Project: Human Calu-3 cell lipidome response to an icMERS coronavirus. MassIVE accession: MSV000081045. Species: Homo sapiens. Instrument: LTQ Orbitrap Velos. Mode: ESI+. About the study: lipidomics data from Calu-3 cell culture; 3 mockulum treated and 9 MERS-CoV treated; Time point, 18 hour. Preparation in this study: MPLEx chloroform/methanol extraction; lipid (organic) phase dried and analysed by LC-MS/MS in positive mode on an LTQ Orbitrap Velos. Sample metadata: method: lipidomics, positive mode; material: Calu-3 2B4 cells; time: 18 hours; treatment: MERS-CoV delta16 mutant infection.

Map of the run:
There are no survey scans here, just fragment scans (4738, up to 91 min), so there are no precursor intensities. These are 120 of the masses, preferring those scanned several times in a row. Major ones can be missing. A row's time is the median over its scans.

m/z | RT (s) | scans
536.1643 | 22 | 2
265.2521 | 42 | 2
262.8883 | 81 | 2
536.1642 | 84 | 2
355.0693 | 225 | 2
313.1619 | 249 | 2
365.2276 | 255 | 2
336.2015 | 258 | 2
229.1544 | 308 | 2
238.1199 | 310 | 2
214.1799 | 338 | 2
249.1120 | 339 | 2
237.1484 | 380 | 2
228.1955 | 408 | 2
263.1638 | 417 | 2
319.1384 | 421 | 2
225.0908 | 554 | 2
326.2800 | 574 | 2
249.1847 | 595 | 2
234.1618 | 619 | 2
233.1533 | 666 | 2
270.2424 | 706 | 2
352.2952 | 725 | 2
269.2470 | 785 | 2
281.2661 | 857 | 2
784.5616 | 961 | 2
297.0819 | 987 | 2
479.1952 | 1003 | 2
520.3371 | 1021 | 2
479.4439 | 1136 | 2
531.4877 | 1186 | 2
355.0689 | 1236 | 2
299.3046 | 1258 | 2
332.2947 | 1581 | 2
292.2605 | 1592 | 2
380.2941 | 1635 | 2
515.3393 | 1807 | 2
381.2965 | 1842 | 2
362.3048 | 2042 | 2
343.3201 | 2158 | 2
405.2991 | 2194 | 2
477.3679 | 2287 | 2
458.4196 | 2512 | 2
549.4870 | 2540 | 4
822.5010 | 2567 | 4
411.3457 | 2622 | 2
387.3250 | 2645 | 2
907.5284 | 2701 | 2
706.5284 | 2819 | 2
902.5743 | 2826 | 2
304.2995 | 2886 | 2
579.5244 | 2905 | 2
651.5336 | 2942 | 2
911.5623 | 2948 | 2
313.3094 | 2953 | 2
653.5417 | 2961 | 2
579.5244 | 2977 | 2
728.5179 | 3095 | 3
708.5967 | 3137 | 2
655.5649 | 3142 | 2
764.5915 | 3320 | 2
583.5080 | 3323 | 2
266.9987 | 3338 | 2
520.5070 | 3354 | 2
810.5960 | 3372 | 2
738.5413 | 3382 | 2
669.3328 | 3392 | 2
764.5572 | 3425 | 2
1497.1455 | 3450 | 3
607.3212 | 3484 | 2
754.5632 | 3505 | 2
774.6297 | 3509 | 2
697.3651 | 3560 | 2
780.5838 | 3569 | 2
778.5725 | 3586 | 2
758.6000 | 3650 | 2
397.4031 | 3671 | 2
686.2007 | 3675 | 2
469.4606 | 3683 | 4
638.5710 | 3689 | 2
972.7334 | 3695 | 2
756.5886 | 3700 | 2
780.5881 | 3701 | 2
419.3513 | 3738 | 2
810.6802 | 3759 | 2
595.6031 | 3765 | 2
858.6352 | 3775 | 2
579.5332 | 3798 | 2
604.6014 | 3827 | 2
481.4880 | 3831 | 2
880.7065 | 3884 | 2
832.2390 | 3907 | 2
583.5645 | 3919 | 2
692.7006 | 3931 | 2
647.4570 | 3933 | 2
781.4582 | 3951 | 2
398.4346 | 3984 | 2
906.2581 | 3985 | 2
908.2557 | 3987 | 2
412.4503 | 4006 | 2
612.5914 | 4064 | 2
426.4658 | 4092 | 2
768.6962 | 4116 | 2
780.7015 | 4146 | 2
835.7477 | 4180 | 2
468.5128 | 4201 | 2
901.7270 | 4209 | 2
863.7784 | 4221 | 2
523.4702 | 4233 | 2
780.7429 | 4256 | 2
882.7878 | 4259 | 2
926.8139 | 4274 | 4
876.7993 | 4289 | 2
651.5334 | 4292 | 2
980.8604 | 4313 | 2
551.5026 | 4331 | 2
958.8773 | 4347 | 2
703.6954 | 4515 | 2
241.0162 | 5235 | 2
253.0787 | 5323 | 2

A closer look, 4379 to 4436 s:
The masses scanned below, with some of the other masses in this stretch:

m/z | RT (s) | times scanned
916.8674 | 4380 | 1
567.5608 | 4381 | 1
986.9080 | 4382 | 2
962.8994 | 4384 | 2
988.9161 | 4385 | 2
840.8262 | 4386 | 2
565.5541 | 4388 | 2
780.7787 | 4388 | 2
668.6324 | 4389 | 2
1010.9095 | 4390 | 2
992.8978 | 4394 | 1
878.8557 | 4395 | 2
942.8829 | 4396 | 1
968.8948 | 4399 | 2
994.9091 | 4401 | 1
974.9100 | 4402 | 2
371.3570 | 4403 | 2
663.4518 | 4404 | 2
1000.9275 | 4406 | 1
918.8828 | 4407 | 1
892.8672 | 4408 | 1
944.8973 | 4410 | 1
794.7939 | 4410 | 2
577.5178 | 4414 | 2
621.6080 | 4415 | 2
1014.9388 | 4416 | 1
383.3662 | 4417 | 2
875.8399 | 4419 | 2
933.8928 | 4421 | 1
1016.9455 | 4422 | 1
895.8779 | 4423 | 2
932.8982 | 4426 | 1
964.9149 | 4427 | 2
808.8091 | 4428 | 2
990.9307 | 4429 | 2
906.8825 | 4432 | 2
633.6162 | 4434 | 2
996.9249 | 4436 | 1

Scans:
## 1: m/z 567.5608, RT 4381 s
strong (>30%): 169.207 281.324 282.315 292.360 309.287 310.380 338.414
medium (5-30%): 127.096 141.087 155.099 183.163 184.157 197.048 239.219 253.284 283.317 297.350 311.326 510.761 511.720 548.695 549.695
Tentative composition C39H71N2+. A better scan would help confirm this.

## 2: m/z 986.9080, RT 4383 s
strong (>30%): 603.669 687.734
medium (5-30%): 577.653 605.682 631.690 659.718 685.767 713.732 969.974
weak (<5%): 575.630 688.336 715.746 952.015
Tentative composition C63H120NO6+. A better scan would help confirm this. (p = 0.72).
Annotated peaks: 687.734: C48H95O+

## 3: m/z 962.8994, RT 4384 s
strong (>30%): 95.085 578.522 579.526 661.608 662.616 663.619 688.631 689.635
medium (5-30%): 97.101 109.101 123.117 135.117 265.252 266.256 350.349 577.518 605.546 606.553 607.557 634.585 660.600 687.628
Tentative composition C61H118NO6+. The selected precursor is its M+2 isotope peak.

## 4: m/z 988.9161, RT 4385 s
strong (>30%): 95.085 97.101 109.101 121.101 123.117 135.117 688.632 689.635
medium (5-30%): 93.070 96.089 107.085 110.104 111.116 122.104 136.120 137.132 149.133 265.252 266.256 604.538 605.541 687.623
Tentative composition C63H120NO6+.

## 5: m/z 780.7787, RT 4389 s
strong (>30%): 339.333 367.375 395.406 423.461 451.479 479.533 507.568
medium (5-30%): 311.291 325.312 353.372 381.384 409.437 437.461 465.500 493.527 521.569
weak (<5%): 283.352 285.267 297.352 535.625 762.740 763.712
Tentative composition C50H102NO4+. A better scan would help confirm this. Some main peaks are unassigned, so the spectrum may be mixed.

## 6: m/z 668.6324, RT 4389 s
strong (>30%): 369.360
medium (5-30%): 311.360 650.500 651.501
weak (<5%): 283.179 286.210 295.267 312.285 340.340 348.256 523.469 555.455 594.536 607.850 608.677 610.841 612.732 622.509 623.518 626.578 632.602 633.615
Tentative composition C45H82NO2+. (p = 0.66)

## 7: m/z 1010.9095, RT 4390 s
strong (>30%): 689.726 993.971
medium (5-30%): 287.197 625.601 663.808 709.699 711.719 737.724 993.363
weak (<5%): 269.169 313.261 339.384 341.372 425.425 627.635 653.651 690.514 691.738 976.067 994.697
The ion is C65H120NO6+. A better scan would help confirm this.

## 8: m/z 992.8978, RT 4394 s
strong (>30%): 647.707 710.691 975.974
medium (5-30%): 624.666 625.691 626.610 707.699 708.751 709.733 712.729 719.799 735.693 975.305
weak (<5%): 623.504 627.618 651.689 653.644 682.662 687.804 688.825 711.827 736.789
Tentative composition C65H118NO5+.
Annotated peaks: 623.504: C41H67O4+ | 624.666: C41H86NO2+ | 626.610: C39H80NO4+ | 647.707: C45H91O+ | 710.691: C49H90O2+• | 719.799: C50H103O+

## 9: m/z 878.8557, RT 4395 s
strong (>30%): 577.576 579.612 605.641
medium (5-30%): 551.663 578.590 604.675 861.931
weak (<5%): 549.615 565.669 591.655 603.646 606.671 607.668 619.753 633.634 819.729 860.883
Tentative composition C56H112NO5+. A better scan would help confirm this.

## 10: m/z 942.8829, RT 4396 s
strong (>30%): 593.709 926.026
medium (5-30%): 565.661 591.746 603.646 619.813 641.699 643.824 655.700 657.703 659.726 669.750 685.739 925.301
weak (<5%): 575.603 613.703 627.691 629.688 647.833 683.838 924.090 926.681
Tentative composition C61H116NO5+. A better scan would help confirm this. Some main peaks are unassigned, so the spectrum may be mixed.

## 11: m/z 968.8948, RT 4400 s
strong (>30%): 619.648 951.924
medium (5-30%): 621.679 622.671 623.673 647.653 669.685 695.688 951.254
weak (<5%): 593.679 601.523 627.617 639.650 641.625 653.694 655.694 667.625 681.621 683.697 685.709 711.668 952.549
Tentative composition C63H118NO5+. A better scan would help confirm this.

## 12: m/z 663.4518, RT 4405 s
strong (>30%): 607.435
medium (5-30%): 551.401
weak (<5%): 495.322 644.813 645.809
The ion is C42H64O4P+. A better scan would help confirm this. Some main peaks are unassigned, so the spectrum may be mixed.

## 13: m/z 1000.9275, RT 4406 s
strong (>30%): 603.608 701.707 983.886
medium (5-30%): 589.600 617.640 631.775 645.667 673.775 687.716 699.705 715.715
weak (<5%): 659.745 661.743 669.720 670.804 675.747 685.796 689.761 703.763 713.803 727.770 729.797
Tentative composition C64H122NO6+. A better scan would help confirm this.

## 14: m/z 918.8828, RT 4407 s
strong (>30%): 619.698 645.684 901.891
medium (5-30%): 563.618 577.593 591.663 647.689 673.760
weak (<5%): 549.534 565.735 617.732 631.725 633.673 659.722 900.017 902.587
Tentative composition C59H116NO5+.

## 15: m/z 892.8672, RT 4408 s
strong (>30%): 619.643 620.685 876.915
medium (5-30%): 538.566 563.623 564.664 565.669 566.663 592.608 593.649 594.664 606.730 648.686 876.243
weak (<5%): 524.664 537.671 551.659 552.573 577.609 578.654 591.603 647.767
Tentative composition C57H114NO5+.

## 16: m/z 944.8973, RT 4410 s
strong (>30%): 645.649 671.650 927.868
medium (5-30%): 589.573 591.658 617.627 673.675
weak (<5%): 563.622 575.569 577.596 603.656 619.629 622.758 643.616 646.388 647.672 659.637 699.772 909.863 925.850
Tentative composition C61H118NO5+. A better scan would help confirm this.

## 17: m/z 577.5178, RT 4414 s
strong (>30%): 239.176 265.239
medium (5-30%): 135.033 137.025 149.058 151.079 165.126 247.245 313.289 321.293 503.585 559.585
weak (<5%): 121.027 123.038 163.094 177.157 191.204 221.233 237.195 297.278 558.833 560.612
Tentative composition C37H69O4+. A better scan would help confirm this. Some main peaks are unassigned, so the spectrum may be mixed.

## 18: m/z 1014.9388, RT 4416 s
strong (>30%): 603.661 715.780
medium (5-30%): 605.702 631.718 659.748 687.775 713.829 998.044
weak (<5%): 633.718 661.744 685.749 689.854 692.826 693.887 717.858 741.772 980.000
Tentative composition C65H124NO6+. A better scan would help confirm this.

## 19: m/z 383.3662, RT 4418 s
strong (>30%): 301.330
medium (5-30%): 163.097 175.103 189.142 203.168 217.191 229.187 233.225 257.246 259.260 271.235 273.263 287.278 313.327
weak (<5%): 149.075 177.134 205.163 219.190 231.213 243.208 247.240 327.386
The ion is C28H47+. A better scan would help confirm this. Some main peaks are unassigned, so the spectrum may be mixed.

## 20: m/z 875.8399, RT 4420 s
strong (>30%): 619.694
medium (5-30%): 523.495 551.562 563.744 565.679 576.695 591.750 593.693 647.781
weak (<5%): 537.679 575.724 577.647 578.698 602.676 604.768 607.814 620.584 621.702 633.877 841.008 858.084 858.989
The ion is C57H111O5+. A better scan would help confirm this.

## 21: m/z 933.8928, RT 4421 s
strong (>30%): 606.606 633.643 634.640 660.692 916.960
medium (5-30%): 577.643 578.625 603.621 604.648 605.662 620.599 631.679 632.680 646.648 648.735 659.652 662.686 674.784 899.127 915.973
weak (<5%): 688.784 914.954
Tentative composition C59H117N2O5+. A better scan would help confirm this.

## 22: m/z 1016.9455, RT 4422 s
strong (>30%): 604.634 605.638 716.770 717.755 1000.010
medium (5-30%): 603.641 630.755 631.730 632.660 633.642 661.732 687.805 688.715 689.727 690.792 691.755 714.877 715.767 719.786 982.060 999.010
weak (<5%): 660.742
Tentative composition C65H124NO6+. The selected precursor is its M+2 isotope peak.

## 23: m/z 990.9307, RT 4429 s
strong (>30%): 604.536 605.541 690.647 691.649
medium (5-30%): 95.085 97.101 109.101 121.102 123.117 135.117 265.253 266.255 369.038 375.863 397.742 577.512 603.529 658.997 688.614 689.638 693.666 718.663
By mass alone: 135.117 C10H15+, 123.117 C9H15+, 121.102 C9H13+, 109.101 C8H13+, 97.101 C7H13+, 95.085 C7H11+. No formula scored well. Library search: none.

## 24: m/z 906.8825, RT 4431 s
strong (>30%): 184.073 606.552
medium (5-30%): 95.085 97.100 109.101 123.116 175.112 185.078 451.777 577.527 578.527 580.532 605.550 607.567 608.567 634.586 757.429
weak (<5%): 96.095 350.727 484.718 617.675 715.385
By mass alone: 123.116 C9H15+, 109.101 C8H13+, 95.085 C7H11+. No formula scored well. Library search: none.

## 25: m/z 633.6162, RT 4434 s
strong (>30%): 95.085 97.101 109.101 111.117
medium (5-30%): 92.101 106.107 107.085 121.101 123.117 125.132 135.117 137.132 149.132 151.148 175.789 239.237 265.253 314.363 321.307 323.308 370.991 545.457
Tentative formulas, best first: C42H81O3+ 0.81. The first would be C42H80O3 as [M+H]+. Assuming C42H81O3+: peaks explained: 265.253 C18H33O+, 239.237 C16H31O+, 151.148 C11H19+, 149.132 C11H17+, 137.132 C10H17+, 135.117 C10H15+, 125.132 C9H17+, 123.117 C9H15+, 121.101 C9H13+, 111.117 C8H15+, 109.101 C8H13+, 107.085 C8H11+, 97.101 C7H13+, 95.085 C7H11+. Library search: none.

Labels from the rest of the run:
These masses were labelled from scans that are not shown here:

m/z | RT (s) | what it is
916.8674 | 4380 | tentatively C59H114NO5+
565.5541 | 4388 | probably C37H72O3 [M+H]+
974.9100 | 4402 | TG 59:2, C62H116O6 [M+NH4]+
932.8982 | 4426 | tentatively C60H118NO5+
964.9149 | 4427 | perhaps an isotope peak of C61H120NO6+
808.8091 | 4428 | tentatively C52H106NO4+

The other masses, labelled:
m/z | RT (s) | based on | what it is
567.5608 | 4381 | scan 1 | tentatively C39H71N2+
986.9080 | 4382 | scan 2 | tentatively C63H120NO6+
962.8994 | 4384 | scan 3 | perhaps an isotope peak of C61H118NO6+
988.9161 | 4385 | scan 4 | perhaps an isotope peak of C63H120NO6+
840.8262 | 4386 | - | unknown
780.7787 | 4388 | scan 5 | tentatively C50H102NO4+ (the spectrum may be mixed)
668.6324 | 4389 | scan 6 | tentatively C45H82NO2+
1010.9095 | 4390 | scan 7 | probably C65H120NO6+
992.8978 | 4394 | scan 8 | tentatively C65H118NO5+
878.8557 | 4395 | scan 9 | tentatively C56H112NO5+
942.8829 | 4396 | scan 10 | tentatively C61H116NO5+ (the spectrum may be mixed)
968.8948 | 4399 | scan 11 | tentatively C63H118NO5+
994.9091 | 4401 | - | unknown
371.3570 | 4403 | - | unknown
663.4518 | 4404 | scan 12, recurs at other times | probably C42H64O4P+ (the spectrum may be mixed) (perhaps background, or a peak's tail)
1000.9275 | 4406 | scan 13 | tentatively C64H122NO6+
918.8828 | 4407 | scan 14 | tentatively C59H116NO5+
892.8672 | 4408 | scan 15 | tentatively C57H114NO5+
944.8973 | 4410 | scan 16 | tentatively C61H118NO5+
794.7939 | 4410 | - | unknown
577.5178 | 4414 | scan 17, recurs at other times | tentatively C37H69O4+ (the spectrum may be mixed) (perhaps background, or a peak's tail)
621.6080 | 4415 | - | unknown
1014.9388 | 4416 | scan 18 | tentatively C65H124NO6+
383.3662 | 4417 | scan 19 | probably C28H47+ (the spectrum may be mixed)
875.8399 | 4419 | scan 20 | probably C57H111O5+
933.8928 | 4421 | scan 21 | tentatively C59H117N2O5+
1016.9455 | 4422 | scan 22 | perhaps an isotope peak of C65H124NO6+
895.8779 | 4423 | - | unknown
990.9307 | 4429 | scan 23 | unknown
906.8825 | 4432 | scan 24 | unknown
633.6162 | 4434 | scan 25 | unknown
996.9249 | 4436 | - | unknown